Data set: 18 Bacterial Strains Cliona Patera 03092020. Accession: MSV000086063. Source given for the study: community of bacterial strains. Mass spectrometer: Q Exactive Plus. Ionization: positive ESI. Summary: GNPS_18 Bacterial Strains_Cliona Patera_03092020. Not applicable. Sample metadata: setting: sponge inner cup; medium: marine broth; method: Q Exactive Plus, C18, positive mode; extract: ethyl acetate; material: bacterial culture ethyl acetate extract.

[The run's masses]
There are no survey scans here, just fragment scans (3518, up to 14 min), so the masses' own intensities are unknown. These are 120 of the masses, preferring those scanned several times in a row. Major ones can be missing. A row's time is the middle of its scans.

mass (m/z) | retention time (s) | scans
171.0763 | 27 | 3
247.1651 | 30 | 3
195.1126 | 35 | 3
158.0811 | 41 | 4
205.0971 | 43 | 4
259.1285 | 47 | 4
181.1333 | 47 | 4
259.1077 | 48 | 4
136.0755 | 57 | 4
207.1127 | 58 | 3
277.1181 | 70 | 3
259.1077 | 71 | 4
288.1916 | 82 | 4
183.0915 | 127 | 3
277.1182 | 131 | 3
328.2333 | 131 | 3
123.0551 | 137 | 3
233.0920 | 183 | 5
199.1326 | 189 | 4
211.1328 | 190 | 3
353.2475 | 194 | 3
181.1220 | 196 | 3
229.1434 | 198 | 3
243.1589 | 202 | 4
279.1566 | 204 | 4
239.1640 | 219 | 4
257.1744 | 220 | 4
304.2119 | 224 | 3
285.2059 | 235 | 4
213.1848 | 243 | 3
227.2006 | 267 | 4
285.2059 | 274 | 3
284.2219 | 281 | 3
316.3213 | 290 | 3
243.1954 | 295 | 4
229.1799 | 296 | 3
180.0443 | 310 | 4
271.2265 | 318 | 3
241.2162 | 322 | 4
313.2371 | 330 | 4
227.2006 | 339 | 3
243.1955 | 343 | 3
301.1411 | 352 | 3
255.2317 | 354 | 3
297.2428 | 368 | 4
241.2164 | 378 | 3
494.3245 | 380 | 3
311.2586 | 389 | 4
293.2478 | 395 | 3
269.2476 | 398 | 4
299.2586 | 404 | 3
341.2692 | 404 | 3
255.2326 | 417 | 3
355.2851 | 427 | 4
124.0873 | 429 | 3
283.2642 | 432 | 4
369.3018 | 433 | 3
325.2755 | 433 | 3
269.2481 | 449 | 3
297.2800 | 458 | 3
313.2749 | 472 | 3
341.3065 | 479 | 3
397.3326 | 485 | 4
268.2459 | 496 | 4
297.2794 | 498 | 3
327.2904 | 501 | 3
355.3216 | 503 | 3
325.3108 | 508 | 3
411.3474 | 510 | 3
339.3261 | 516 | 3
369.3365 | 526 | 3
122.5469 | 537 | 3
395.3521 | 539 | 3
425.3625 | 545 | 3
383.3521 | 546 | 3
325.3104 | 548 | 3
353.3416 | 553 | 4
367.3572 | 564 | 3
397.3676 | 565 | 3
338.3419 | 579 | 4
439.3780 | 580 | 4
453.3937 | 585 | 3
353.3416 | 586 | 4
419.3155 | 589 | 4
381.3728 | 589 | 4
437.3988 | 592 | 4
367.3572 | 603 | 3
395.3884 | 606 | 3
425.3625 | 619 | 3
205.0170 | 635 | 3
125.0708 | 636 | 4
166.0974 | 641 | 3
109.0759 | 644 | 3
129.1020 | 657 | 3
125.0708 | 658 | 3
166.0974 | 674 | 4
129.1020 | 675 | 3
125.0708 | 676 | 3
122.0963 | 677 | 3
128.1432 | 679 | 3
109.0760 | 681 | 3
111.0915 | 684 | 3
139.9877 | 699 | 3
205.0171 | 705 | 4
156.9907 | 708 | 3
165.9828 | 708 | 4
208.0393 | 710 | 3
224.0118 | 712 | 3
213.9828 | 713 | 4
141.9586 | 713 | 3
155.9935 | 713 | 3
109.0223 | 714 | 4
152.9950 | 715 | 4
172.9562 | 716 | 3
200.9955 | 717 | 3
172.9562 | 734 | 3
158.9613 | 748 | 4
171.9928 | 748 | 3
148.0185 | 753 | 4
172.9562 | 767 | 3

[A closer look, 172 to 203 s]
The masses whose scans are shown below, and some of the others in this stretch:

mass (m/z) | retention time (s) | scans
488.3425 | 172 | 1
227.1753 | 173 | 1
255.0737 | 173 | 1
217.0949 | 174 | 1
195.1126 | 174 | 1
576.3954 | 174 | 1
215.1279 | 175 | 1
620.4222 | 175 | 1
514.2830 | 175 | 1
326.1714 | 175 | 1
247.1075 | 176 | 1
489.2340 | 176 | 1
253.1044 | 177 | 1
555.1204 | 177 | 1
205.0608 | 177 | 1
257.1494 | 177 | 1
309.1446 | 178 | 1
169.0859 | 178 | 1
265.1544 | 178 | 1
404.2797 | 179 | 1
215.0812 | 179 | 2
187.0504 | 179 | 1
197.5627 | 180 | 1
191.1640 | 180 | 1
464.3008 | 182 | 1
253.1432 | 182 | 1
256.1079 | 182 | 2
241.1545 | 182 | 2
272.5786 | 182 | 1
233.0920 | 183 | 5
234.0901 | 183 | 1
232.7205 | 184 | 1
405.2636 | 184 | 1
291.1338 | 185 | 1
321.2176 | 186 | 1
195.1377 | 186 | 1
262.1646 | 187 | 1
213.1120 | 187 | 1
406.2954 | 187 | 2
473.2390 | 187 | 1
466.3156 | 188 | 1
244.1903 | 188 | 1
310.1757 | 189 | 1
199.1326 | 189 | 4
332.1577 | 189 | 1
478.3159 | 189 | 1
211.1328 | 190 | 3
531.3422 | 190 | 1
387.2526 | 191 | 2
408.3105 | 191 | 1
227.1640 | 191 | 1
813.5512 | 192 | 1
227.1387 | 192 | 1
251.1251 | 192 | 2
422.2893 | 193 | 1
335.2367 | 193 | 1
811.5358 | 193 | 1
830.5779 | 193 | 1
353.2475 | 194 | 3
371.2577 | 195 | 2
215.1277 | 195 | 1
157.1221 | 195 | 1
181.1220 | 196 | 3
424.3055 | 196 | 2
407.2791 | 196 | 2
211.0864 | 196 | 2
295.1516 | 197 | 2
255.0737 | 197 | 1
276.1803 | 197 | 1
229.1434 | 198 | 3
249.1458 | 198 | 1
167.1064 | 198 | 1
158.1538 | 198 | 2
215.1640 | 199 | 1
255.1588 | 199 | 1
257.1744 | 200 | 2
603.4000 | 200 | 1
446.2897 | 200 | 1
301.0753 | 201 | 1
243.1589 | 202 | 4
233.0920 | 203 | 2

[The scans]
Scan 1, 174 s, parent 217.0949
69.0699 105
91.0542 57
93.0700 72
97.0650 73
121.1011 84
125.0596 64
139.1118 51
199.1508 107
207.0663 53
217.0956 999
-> Low-mass fragments fit 121.1011 C9H13+, 97.0650 C6H9O+, 93.0700 C7H9+, 91.0542 C7H7+, 69.0699 C5H9+. Possible markers: 91.0542 (benzyl or tropylium). No formula scored well. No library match.

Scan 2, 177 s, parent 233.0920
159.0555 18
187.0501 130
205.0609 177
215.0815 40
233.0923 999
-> Best structure, with high confidence: nalidixic acid, CCn1cc(C(=O)O)c(=O)c2ccc(C)nc21 (C12H12N2O3, [M+H]+). Class: Diazanaphthalenes.
Peak formulas, by exact mass: 159.0555 C9H7N2O+ loss of C3H6O2 | 187.0501 C10H7N2O2+ loss of C2H6O | 205.0609 C10H9N2O3+ loss of C2H4 | 215.0815 C12H11N2O2+ loss of H2O | 233.0923 C12H13N2O3+ (precursor)
Possible structures for C12H12N2O3 [M+H]+ (probability): nalidixic acid, CCn1cc(C(=O)O)c(=O)c2ccc(C)nc21, p=0.93 | something else, p=0.07

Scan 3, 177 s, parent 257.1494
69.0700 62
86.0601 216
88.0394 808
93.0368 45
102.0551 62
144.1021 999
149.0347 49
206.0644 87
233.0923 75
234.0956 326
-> Best ion formula, uncertain: C12H21N2O4+.
Peak formulas, by exact mass: 69.0700 C5H9+ loss of C7H12N2O4 | 86.0601 C4H8NO+ loss of C8H13NO3 | 88.0394 C3H6NO2+ loss of C9H15NO2 | 102.0551 C4H8NO2+ loss of C8H13NO2 | 144.1021 C7H14NO2+ loss of C5H7NO2

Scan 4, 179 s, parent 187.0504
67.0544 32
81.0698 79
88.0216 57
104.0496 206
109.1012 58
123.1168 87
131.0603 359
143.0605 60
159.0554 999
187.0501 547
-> Composition C10H7N2O2+; not identified further. Possibly formed in the source.
Peak formulas, by exact mass: 104.0496 C7H6N+ loss of C3HNO2 | 131.0603 C8H7N2+ loss of C2O2 | 143.0605 C9H7N2+ loss of CO2 | 159.0554 C9H7N2O+ loss of CO | 187.0501 C10H7N2O2+ (precursor)

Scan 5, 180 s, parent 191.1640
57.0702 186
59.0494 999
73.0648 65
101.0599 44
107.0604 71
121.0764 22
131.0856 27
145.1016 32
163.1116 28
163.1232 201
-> Likely formula C10H22O3 ([M+H]+, ion C10H23O3+). Class: Organooxygen compounds.
Peak formulas, by exact mass: 57.0702 C4H9+ loss of C6H14O3 | 59.0494 C3H7O+ loss of C7H16O2 | 73.0648 C4H9O+ loss of C6H14O2 | 101.0599 C5H9O2+
Possible structures for C10H22O3 [M+H]+ (probability): 1-(1-butoxypropan-2-yloxy)propan-2-ol, CCCCOCC(C)OCC(C)O, p=0.24 | 2-(2-butoxypropoxy)propan-1-ol, CCCCOC(C)COC(C)CO, p=0.05 | 3-(3-butoxypropoxy)propan-1-ol, CCCCOCCCOCCCO (in silico), p=0.03 | something else, p=0.68

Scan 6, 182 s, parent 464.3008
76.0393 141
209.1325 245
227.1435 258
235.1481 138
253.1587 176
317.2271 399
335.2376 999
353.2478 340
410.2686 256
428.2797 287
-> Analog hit: glycocholic acid | CC(CCC(=O)NCC(=O)O)C1CCC2C3C(O)CC4CC(O)CCC4(C)C3CC(O)C12C | [M+H]+ | delta -2.0157 | -H2. Ion C26H42NO6+, neutral C26H41NO6. Probably two fewer hydrogens (one more ring or double bond); the site is not known. The scaffold is a hypothesis.
Peak formulas, by exact mass: 76.0393 C2H6NO2+ | 209.1325 C16H17+ | 227.1435 C16H19O+ | 235.1481 C18H19+ | 253.1587 C18H21O+ | 317.2271 C24H29+ | 335.2376 C24H31O+ | 353.2478 C24H33O2+ | 410.2686 C26H36NO3+ loss of 3 H2O | 428.2797 C26H38NO4+ loss of 2 H2O

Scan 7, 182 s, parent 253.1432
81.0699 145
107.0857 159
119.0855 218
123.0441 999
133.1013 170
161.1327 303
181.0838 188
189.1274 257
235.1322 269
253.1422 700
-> Likely formula C14H20O4 ([M+H]+, ion C14H21O4+).
Peak formulas, by exact mass: 81.0699 C6H9+ loss of C8H12O4 | 107.0857 C8H11+ loss of C6H10O4 | 119.0855 C9H11+ loss of C5H10O4 | 123.0441 C7H7O2+ loss of C7H14O2 | 133.1013 C10H13+ loss of C4H8O4 | 161.1327 C12H17+ loss of C2H4O4 | 189.1274 C13H17O+ loss of CH2O2 + H2O | 235.1322 C14H19O3+ loss of H2O | 253.1422 C14H21O4+ (precursor)

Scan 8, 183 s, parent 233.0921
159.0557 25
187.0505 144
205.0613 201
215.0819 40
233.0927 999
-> Best structure, with high confidence: nalidixic acid, CCn1cc(C(=O)O)c(=O)c2ccc(C)nc21 (C12H12N2O3, [M+H]+). Class: Diazanaphthalenes.
Peak formulas, by exact mass: 159.0557 C9H7N2O+ loss of C3H6O2 | 187.0505 C10H7N2O2+ loss of C2H6O | 205.0613 C10H9N2O3+ loss of C2H4 | 215.0819 C12H11N2O2+ loss of H2O | 233.0927 C12H13N2O3+ (precursor)
Possible structures for C12H12N2O3 [M+H]+ (probability): nalidixic acid, CCn1cc(C(=O)O)c(=O)c2ccc(C)nc21, p=0.93 | something else, p=0.07

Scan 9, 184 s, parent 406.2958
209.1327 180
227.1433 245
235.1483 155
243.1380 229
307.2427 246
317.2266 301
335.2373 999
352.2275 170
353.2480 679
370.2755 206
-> Likely formula C24H39NO4 ([M+H]+, ion C24H40NO4+). Class: Steroids and steroid derivatives.
Peak formulas, by exact mass: 209.1327 C16H17+ | 307.2427 C23H31+ | 317.2266 C24H29+ | 335.2373 C24H31O+ | 353.2480 C24H33O2+ loss of 2 H2O + NH3 | 370.2755 C24H36NO2+ loss of 2 H2O
Possible structures for C24H39NO4 [M+H]+ (probability): CC(CCC(N)=O)C1CCC2C3C(=O)CC4CC(O)CCC4(C)C3CC(O)C12C (in silico), p=0.15 | something else, p=0.85

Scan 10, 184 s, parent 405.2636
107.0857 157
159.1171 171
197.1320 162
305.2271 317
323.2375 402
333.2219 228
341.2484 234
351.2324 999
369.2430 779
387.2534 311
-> Likely formula C24H36O5 ([M+H]+, ion C24H37O5+). Class: Steroids and steroid derivatives.
Peak formulas, by exact mass: 107.0857 C8H11+ | 159.1171 C12H15+ | 197.1320 C15H17+ | 305.2271 C23H29+ | 323.2375 C23H31O+ | 333.2219 C24H29O+ | 341.2484 C23H33O2+ loss of CH2O2 + H2O | 351.2324 C24H31O2+ loss of 3 H2O | 369.2430 C24H33O3+ loss of 2 H2O | 387.2534 C24H35O4+ loss of H2O
Possible structures for C24H36O5 [M+H]+ (probability): 12alpha-hydroxy-3,7-diketocholanic acid, CC(CCC(=O)O)C1CCC2C3C(=O)CC4CC(=O)CCC4(C)C3CC(O)C12C, p=0.15 | 3alpha,12alpha-Dihydroxy-6-oxo-5beta-chol-7-en-24-oic Acid, CC(CCC(=O)O)C1CCC2C3=CC(=O)C4CC(O)CCC4(C)C3CC(O)C21C, p=0.09 | 6,7-diketolithocholic acid, CC(CCC(=O)O)C1CCC2C3C(=O)C(=O)C4CC(O)CCC4(C)C3CCC12C, p=0.04 | 3alpha-Hydroxy-1,7-dioxo-5beta-cholan-24-oic Acid, CC(CCC(=O)O)C1CCC2C3C(=O)CC4CC(O)CC(=O)C4(C)C3CCC12C, p=0.04 | 2beta,3beta-Dihydroxy-6-oxo-5alpha-chol-7-en-24-oic acid, CC(CCC(=O)O)C1CCC2C3=CC(=O)C4CC(O)C(O)CC4(C)C3CCC21C, p=0.03 | something else, p=0.65

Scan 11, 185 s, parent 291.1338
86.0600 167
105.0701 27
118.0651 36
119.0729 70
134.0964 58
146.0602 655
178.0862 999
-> Likely formula C15H18N2O4 ([M+H]+, ion C15H19N2O4+). Class: Carboxylic acids and derivatives.
Peak formulas, by exact mass: 86.0600 C4H8NO+ | 134.0964 C9H12N+ loss of C6H7NO4 | 146.0602 C9H8NO+ loss of C6H11NO3 | 178.0862 C10H12NO2+ loss of C5H7NO2

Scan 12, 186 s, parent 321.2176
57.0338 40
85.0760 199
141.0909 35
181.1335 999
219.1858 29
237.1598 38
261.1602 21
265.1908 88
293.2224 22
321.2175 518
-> Composition C18H29N2O3+; not identified further.
Peak formulas, by exact mass: 57.0338 C3H5O+ | 85.0760 C4H9N2+ | 181.1335 C10H17N2O+ loss of C8H12O2 | 265.1908 C15H25N2O2+ loss of C3H4O | 321.2175 C18H29N2O3+ (precursor)

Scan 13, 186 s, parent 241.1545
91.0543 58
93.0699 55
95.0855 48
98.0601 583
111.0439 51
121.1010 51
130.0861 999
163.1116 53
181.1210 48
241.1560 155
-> Best ion formula, uncertain: C12H21N2O3+.
Peak formulas, by exact mass: 91.0543 C7H7+ loss of C5H14N2O3 | 93.0699 C7H9+ loss of C5H12N2O3 | 95.0855 C7H11+ loss of C5H10N2O3 | 98.0601 C5H8NO+ loss of C7H13NO2 | 111.0439 C6H7O2+ loss of C6H14N2O | 121.1010 C9H13+ loss of C3H8N2O3 | 130.0861 C6H12NO2+ loss of C6H9NO | 163.1116 C11H15O+ loss of CH6N2O2 | 241.1560 C12H21N2O3+ (precursor)

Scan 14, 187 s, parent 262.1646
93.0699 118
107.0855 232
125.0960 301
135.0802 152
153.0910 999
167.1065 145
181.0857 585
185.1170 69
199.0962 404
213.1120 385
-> Likely formula C12H20O5 ([M+NH4]+, ion C12H24NO5+).
Peak formulas, by exact mass: 93.0699 C7H9+ | 107.0855 C8H11+ | 125.0960 C8H13O+ loss of C4H11NO4 | 135.0802 C9H11O+ | 153.0910 C9H13O2+ | 167.1065 C10H15O2+ | 181.0857 C10H13O3+ | 185.1170 C10H17O3+ loss of C2H7NO2 | 199.0962 C10H15O4+ | 213.1120 C11H17O4+
Possible structures for C12H20O5 [M+NH4]+ (probability): dimethyl 4-oxodecanedioate, COC(=O)CCCCCC(=O)CCC(=O)OC, p=0.42 | dimethyl 5-oxodecanedioate, COC(=O)CCCCC(=O)CCCC(=O)OC, p=0.04 | something else, p=0.54

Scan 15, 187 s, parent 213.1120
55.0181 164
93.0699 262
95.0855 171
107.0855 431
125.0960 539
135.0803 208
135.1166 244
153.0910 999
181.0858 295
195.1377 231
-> Composition C11H17O4+; not identified further. Possibly formed in the source.
Peak formulas, by exact mass: 55.0181 C3H3O+ loss of C8H14O3 | 93.0699 C7H9+ loss of C4H8O4 | 95.0855 C7H11+ loss of C4H6O4 | 107.0855 C8H11+ loss of C3H6O4 | 125.0960 C8H13O+ loss of C3H4O3 | 135.0803 C9H11O+ loss of C2H6O3 | 135.1166 C10H15+ loss of CH2O4 | 153.0910 C9H13O2+ loss of C2H4O2 | 181.0858 C10H13O3+ loss of CH4O

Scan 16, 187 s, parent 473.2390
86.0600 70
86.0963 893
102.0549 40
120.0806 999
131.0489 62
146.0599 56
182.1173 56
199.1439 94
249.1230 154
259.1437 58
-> Best ion formula, uncertain: C24H33N4O6+. The call may need more than this one scan.
Peak formulas, by exact mass: 86.0600 C4H8NO+ | 86.0963 C5H12N+ | 102.0549 C4H8NO2+ | 120.0806 C8H10N+ | 131.0489 C9H7O+ | 146.0599 C9H8NO+ | 182.1173 C10H16NO2+ | 199.1439 C10H19N2O2+ | 249.1230 C13H17N2O3+ | 259.1437 C15H19N2O2+

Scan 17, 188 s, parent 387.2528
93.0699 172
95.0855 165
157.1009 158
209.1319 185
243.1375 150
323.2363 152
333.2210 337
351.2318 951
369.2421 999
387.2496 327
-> Precursor ion composition C24H35O4+; no structure assigned.
Peak formulas, by exact mass: 93.0699 C7H9+ | 95.0855 C7H11+ | 157.1009 C12H13+ | 209.1319 C16H17+ loss of C8H18O4 | 243.1375 C16H19O2+ loss of C8H16O2 | 323.2363 C23H31O+ loss of CH2O2 + H2O | 333.2210 C24H29O+ loss of 3 H2O | 351.2318 C24H31O2+ loss of 2 H2O | 369.2421 C24H33O3+ loss of H2O | 387.2496 C24H35O4+ (precursor)

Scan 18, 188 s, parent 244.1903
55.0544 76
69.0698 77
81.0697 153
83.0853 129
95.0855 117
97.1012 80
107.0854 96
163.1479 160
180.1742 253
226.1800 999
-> Likely formula C13H25NO3 ([M+H]+, ion C13H26NO3+). Class: Fatty Acyls.
Peak formulas, by exact mass: 55.0544 C4H7+ loss of C9H19NO3 | 69.0698 C5H9+ loss of C8H17NO3 | 81.0697 C6H9+ loss of C7H17NO3 | 83.0853 C6H11+ loss of C7H15NO3 | 95.0855 C7H11+ loss of C6H15NO3 | 97.1012 C7H13+ loss of C6H13NO3 | 107.0854 C8H11+ | 163.1479 C12H19+ | 180.1742 C12H22N+ loss of CH2O2 + H2O | 226.1800 C13H24NO2+ loss of H2O
Possible structures for C13H25NO3 [M+H]+ (probability): 13-amino-13-oxotridecanoic acid, NC(=O)CCCCCCCCCCCC(=O)O (in silico), p=0.21 | something else, p=0.79

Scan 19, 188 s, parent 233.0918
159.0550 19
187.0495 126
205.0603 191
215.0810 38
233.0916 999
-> Best structure, with high confidence: nalidixic acid, CCn1cc(C(=O)O)c(=O)c2ccc(C)nc21 (C12H12N2O3, [M+H]+). Class: Diazanaphthalenes.
Peak formulas, by exact mass: 159.0550 C9H7N2O+ loss of C3H6O2 | 187.0495 C10H7N2O2+ loss of C2H6O | 205.0603 C10H9N2O3+ loss of C2H4 | 215.0810 C12H11N2O2+ loss of H2O | 233.0916 C12H13N2O3+ (precursor)
Possible structures for C12H12N2O3 [M+H]+ (probability): nalidixic acid, CCn1cc(C(=O)O)c(=O)c2ccc(C)nc21, p=0.93 | something else, p=0.07

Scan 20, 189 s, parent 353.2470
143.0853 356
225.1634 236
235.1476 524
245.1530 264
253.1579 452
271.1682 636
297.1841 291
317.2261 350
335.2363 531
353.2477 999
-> Composition C24H33O2+; not identified further. Class: Steroids and steroid derivatives.
Peak formulas, by exact mass: 143.0853 C11H11+ | 225.1634 C17H21+ loss of C7H12O2 | 235.1476 C18H19+ loss of C6H14O2 | 245.1530 C16H21O2+ loss of C8H12 | 253.1579 C18H21O+ loss of C6H12O | 271.1682 C18H23O2+ loss of C6H10 | 297.1841 C20H25O2+ loss of C4H8 | 317.2261 C24H29+ loss of 2 H2O | 335.2363 C24H31O+ loss of H2O | 353.2477 C24H33O2+ (precursor)

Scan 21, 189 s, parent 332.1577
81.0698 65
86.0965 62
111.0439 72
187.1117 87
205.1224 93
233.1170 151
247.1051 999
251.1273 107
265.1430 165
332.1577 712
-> Best ion formula, uncertain: C15H23N3NaO4+.
Peak formulas, by exact mass: 81.0698 C6H9+ | 86.0965 C5H12N+ | 111.0439 C6H7O2+ | 187.1117 C13H15O+ loss of C2H8N3NaO3 | 205.1224 C13H17O2+ loss of C2H6N3NaO2 | 233.1170 C14H17O3+ loss of CH6N3NaO | 247.1051 C11H16N2NaO3+ loss of C4H7NO | 251.1273 C14H19O4+ loss of CH4N3Na | 332.1577 C15H23N3NaO4+ (precursor)

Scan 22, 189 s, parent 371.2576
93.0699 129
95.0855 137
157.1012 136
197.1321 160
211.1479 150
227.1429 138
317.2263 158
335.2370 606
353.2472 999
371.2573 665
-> Composition C24H35O3+; not identified further. Class: Steroids and steroid derivatives.
Peak formulas, by exact mass: 93.0699 C7H9+ | 95.0855 C7H11+ | 157.1012 C12H13+ | 197.1321 C15H17+ loss of C9H18O3 | 211.1479 C16H19+ loss of C8H16O3 | 227.1429 C16H19O+ loss of C8H16O2 | 317.2263 C24H29+ loss of 3 H2O | 335.2370 C24H31O+ loss of 2 H2O | 353.2472 C24H33O2+ loss of H2O | 371.2573 C24H35O3+ (precursor)

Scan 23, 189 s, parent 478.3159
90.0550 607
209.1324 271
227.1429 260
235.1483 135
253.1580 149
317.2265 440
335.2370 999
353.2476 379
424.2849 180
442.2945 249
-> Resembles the [M+H]+ spectrum of Ala-aMCA (CC(NC(=O)CCC(C)C1CCC2C3C(O)C(O)C4CC(O)CCC4(C)C3CCC12C)C(=O)O, m/z 480.3320); the precursor differs by -H2. Formula C27H43NO6, [M+H]+. Reads as two fewer hydrogens (one more ring or double bond). Treat the relationship as a lead only.
Peak formulas, by exact mass: 90.0550 C3H8NO2+ | 209.1324 C16H17+ | 227.1429 C16H19O+ | 235.1483 C18H19+ | 317.2265 C24H29+ | 335.2370 C24H31O+ | 353.2476 C24H33O2+ | 424.2849 C27H38NO3+ loss of 3 H2O | 442.2945 C27H40NO4+ loss of 2 H2O

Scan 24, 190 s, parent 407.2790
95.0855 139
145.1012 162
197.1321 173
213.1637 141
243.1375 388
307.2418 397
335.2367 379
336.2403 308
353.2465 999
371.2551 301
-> C24H38O5, seen as [M+H]+. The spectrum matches 3-alpha-7-beta-12-keto, CC(CCC(=O)O)C1CCC2C3C(O)CC4CC(O)CCC4(C)C3CC(=O)C12C (MSI level 2). Compound class: Steroids and steroid derivatives.
Peak formulas, by exact mass: 95.0855 C7H11+ | 145.1012 C11H13+ | 197.1321 C15H17+ | 213.1637 C16H21+ loss of C8H18O5 | 307.2418 C23H31+ | 335.2367 C24H31O+ | 353.2465 C24H33O2+ loss of 3 H2O

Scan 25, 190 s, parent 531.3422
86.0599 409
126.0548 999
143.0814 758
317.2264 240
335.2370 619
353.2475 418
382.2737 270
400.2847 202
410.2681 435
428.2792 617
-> Best ion formula, uncertain: C30H47N2O6+.
Peak formulas, by exact mass: 86.0599 C4H8NO+ | 126.0548 C6H8NO2+ | 143.0814 C6H11N2O2+ | 335.2370 C24H31O+ loss of C6H16N2O5 | 353.2475 C24H33O2+ loss of C6H14N2O4 | 382.2737 C25H36NO2+ loss of C5H11NO4 | 400.2847 C25H38NO3+ loss of C5H9NO3 | 410.2681 C26H36NO3+ loss of C4H11NO3 | 428.2792 C26H38NO4+ loss of C4H9NO2

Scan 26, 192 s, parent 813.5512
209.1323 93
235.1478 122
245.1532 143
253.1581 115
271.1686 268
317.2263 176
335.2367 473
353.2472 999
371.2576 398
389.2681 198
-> Appears at about the same time as scan 24, and together they fit one molecule, C24H38O5, as [M+H]+ there and [2M+H]+ here. That would make the ion C48H77O10+.
Peak formulas, by exact mass: 209.1323 C16H17+ | 235.1478 C18H19+ | 245.1532 C16H21O2+ | 253.1581 C18H21O+ | 271.1686 C18H23O2+ | 317.2263 C24H29+ | 335.2367 C24H31O+ | 353.2472 C24H33O2+ | 371.2576 C24H35O3+ | 389.2681 C24H37O4+

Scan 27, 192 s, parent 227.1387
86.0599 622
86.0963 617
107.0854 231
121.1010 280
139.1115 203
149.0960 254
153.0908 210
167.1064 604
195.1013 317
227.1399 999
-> Composition C11H19N2O3+; not identified further. Class: Carboxylic acids and derivatives.
Peak formulas, by exact mass: 86.0599 C4H8NO+ loss of C7H11NO2 | 86.0963 C5H12N+ loss of C6H7NO3 | 107.0854 C8H11+ loss of C3H8N2O3 | 121.1010 C9H13+ loss of C2H6N2O3 | 139.1115 C9H15O+ loss of C2H4N2O2 | 149.0960 C10H13O+ loss of CH6N2O2 | 153.0908 C9H13O2+ loss of C2H6N2O | 167.1064 C10H15O2+ loss of CH4N2O | 227.1399 C11H19N2O3+ (precursor)

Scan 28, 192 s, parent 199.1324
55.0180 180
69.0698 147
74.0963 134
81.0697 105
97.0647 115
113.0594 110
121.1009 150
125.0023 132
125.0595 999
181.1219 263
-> Composition C11H19O3+; not identified further.
Peak formulas, by exact mass: 55.0180 C3H3O+ loss of C8H16O2 | 69.0698 C5H9+ loss of C6H10O3 | 81.0697 C6H9+ loss of C5H10O3 | 97.0647 C6H9O+ loss of C5H10O2 | 113.0594 C6H9O2+ loss of C5H10O | 121.1009 C9H13+ loss of C2H6O3 | 125.0595 C7H9O2+ loss of C4H10O | 181.1219 C11H17O2+ loss of H2O

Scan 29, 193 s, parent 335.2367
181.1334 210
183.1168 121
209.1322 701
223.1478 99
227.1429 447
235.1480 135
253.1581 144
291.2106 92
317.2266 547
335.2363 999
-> Best ion formula, uncertain: C24H31O+. Possibly formed in the source.
Peak formulas, by exact mass: 183.1168 C14H15+ loss of C10H16O | 209.1322 C16H17+ loss of C8H14O | 223.1478 C17H19+ loss of C7H12O | 227.1429 C16H19O+ loss of C8H12 | 235.1480 C18H19+ loss of C6H12O | 253.1581 C18H21O+ loss of C6H10 | 291.2106 C22H27+ loss of C2H4O | 317.2266 C24H29+ loss of H2O | 335.2363 C24H31O+ (precursor)

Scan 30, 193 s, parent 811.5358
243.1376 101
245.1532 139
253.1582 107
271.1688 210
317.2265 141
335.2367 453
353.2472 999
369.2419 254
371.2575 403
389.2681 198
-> No formula scored well. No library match.

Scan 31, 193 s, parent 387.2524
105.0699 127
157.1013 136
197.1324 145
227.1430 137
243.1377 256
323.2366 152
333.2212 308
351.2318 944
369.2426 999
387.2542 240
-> Composition C24H35O4+; not identified further. Class: Steroids and steroid derivatives.
Peak formulas, by exact mass: 105.0699 C8H9+ | 157.1013 C12H13+ | 197.1324 C15H17+ loss of C9H18O4 | 227.1430 C16H19O+ loss of C8H16O3 | 243.1377 C16H19O2+ loss of C8H16O2 | 323.2366 C23H31O+ loss of CH2O2 + H2O | 333.2212 C24H29O+ loss of 3 H2O | 351.2318 C24H31O2+ loss of 2 H2O | 369.2426 C24H33O3+ loss of H2O | 387.2542 C24H35O4+ (precursor)

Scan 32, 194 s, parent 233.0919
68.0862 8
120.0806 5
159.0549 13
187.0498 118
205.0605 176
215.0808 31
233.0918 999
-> Best structure, with high confidence: nalidixic acid, CCn1cc(C(=O)O)c(=O)c2ccc(C)nc21 (C12H12N2O3, [M+H]+). Class: Diazanaphthalenes.
Peak formulas, by exact mass: 159.0549 C9H7N2O+ loss of C3H6O2 | 187.0498 C10H7N2O2+ loss of C2H6O | 205.0605 C10H9N2O3+ loss of C2H4 | 215.0808 C12H11N2O2+ loss of H2O | 233.0918 C12H13N2O3+ (precursor)
Possible structures for C12H12N2O3 [M+H]+ (probability): nalidixic acid, CCn1cc(C(=O)O)c(=O)c2ccc(C)nc21, p=0.93 | something else, p=0.07

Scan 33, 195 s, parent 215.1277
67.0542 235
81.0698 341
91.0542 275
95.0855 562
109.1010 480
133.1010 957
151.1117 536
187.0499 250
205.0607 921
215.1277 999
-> Composition C11H19O4+; not identified further.
Peak formulas, by exact mass: 67.0542 C5H7+ loss of C6H12O4 | 81.0698 C6H9+ loss of C5H10O4 | 91.0542 C7H7+ | 95.0855 C7H11+ loss of C4H8O4 | 109.1010 C8H13+ loss of C3H6O4 | 133.1010 C10H13+ | 151.1117 C10H15O+ loss of CH2O2 + H2O | 215.1277 C11H19O4+ (precursor)

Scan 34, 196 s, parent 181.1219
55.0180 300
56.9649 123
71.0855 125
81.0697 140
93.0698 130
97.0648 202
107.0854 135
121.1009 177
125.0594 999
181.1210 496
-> Composition C11H17O2+; not identified further.
Peak formulas, by exact mass: 55.0180 C3H3O+ loss of C8H14O | 71.0855 C5H11+ loss of C6H6O2 | 81.0697 C6H9+ loss of C5H8O2 | 93.0698 C7H9+ loss of C4H8O2 | 97.0648 C6H9O+ loss of C5H8O | 107.0854 C8H11+ loss of C3H6O2 | 121.1009 C9H13+ loss of C2H4O2 | 125.0594 C7H9O2+ loss of C4H8 | 181.1210 C11H17O2+ (precursor)

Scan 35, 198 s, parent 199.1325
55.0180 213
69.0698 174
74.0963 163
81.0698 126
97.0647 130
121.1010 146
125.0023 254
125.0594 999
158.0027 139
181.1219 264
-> Composition C11H19O3+; not identified further.
Peak formulas, by exact mass: 55.0180 C3H3O+ loss of C8H16O2 | 69.0698 C5H9+ loss of C6H10O3 | 81.0698 C6H9+ loss of C5H10O3 | 97.0647 C6H9O+ loss of C5H10O2 | 121.1010 C9H13+ loss of C2H6O3 | 125.0594 C7H9O2+ loss of C4H10O | 181.1219 C11H17O2+ loss of H2O

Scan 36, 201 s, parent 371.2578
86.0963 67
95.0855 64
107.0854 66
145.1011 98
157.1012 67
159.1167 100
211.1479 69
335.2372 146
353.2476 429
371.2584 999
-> Appears at about the same time as scan 24, and the two masses fit one molecule, C24H38O5, as [M+H]+ there and [M+H-2H2O]+ here. The ion is then C24H35O3+.
Peak formulas, by exact mass: 95.0855 C7H11+ | 107.0854 C8H11+ | 145.1011 C11H13+ | 157.1012 C12H13+ | 159.1167 C12H15+ | 211.1479 C16H19+ loss of C8H16O3 | 335.2372 C24H31O+ loss of 2 H2O | 353.2476 C24H33O2+ loss of H2O | 371.2584 C24H35O3+ (precursor)

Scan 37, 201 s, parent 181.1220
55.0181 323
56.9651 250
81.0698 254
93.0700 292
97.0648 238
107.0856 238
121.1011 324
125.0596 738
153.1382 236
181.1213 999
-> Composition C11H17O2+; not identified further.
Peak formulas, by exact mass: 55.0181 C3H3O+ loss of C8H14O | 81.0698 C6H9+ loss of C5H8O2 | 93.0700 C7H9+ loss of C4H8O2 | 97.0648 C6H9O+ loss of C5H8O | 107.0856 C8H11+ loss of C3H6O2 | 121.1011 C9H13+ loss of C2H4O2 | 125.0596 C7H9O2+ loss of C4H8 | 181.1213 C11H17O2+ (precursor)

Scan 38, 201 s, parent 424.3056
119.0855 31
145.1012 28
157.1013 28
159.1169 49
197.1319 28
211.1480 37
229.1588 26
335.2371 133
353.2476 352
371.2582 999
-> Comes out with scan 24, and together they fit one molecule, C24H38O5, as [M+H]+ there and [M+NH4]+ here. Going by this scan only: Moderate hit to 3-Dehydrocholic acid, CC(CCC(=O)O)C1CCC2C3C(O)CC4CC(=O)CCC4(C)C3CC(O)C12C; C24H38O5 as [M+NH4]+. The formula is firmer than the structure. Class: Lipids and lipid-like molecules > Steroids and steroid derivatives.
Peak formulas, by exact mass: 119.0855 C9H11+ | 145.1012 C11H13+ | 157.1013 C12H13+ | 159.1169 C12H15+ | 197.1319 C15H17+ | 211.1480 C16H19+ | 335.2371 C24H31O+ | 353.2476 C24H33O2+ | 371.2582 C24H35O3+ loss of 2 H2O + NH3

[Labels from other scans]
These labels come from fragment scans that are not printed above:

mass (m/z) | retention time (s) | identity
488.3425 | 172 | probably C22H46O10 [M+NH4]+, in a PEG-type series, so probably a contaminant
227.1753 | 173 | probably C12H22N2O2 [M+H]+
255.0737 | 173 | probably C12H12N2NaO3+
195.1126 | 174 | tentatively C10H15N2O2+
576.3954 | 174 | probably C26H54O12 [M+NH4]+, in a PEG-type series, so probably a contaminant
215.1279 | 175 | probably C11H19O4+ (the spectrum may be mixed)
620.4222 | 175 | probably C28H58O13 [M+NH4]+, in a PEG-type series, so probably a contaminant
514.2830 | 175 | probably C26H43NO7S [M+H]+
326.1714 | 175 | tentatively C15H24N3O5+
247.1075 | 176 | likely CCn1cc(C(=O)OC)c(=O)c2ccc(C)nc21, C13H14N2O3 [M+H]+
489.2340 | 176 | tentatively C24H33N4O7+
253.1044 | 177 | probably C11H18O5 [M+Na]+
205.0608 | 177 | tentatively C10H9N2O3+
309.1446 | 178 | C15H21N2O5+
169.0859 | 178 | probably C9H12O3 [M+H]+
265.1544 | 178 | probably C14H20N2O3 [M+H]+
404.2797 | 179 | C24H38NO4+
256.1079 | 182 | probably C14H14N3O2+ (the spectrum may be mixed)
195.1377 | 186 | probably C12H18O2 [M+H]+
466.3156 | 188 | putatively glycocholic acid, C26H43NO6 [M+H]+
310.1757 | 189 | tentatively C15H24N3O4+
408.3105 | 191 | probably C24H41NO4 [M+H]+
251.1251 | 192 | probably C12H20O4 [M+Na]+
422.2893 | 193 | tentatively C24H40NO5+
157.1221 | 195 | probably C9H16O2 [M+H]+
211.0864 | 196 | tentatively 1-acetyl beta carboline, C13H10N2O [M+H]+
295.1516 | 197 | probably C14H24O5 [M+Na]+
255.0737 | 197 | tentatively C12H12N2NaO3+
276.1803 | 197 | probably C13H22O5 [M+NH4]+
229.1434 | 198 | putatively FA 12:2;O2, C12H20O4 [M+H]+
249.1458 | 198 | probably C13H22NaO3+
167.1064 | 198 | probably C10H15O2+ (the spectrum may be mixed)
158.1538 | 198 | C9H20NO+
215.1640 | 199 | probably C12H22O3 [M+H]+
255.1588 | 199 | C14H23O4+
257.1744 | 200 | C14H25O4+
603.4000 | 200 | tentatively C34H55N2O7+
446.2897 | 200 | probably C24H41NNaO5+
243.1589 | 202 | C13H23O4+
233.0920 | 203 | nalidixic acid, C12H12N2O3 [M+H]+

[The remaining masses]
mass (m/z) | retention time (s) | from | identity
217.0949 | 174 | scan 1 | not assigned
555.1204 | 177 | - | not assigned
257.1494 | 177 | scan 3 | tentatively C12H21N2O4+
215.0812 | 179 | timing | probably [M+H-H2O]+ of the molecule that gives 233.0920 (nalidixic acid)
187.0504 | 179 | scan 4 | C10H7N2O2+
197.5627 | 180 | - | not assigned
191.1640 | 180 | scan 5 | probably C10H22O3 [M+H]+
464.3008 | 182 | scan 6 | probably C26H41NO6 [M+H]+
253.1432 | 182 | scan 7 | probably C14H20O4 [M+H]+
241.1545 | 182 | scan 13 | tentatively C12H21N2O3+
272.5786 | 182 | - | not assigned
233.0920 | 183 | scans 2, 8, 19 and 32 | nalidixic acid, C12H12N2O3 [M+H]+
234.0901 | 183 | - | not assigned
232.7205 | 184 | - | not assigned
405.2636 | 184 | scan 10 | probably C24H36O5 [M+H]+
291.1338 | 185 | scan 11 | probably C15H18N2O4 [M+H]+
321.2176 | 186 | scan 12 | C18H29N2O3+
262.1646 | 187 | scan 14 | probably C12H20O5 [M+NH4]+
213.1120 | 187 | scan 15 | C11H17O4+
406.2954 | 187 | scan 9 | probably C24H39NO4 [M+H]+
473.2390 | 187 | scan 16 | tentatively C24H33N4O6+
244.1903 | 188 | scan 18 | probably C13H25NO3 [M+H]+
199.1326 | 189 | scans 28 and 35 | C11H19O3+
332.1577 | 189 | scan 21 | tentatively C15H23N3NaO4+
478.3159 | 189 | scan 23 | probably C27H43NO6 [M+H]+
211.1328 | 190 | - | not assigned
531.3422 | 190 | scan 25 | tentatively C30H47N2O6+
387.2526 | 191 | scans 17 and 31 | C24H35O4+
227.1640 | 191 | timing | probably [M+H-NH3]+ of the molecule that gives 244.1903 (C13H25NO3)
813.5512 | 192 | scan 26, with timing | probably [2M+H]+ of the molecule that gives 407.2791 (putatively 3-alpha-7-beta-12-keto)
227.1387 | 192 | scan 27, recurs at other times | C11H19N2O3+ (perhaps background, or a peak's tail)
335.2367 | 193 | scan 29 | tentatively C24H31O+
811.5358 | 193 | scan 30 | not assigned
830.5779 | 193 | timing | probably [2M+NH4]+ of the molecule that gives 407.2791 (putatively 3-alpha-7-beta-12-keto)
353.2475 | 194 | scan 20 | C24H33O2+
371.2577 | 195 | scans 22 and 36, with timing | probably [M+H-2H2O]+ of the molecule that gives 407.2791 (putatively 3-alpha-7-beta-12-keto)
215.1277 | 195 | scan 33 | C11H19O4+
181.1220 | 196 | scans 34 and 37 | C11H17O2+
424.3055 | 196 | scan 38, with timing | tentatively 3-Dehydrocholic acid or an isomer, C24H38O5 [M+NH4]+, though it may just be [M+NH4]+ of the molecule that gives 407.2791 (putatively 3-alpha-7-beta-12-keto)
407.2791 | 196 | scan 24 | putatively 3-alpha-7-beta-12-keto, C24H38O5 [M+H]+
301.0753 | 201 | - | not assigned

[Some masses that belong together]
- At 183 s, 2 masses probably come from one molecule, nalidixic acid (C12H12N2O3): 233.0920 [M+H]+ and 215.0812 [M+H-H2O]+.
- At 188 s, 2 masses probably come from one molecule, C13H25NO3: 244.1903 [M+H]+ and 227.1640 [M+H-NH3]+.
- At 196 s, 4 masses probably come from one molecule, putatively 3-alpha-7-beta-12-keto (C24H38O5): 407.2791 [M+H]+, 371.2577 [M+H-2H2O]+, 813.5512 [2M+H]+ and 830.5779 [2M+NH4]+.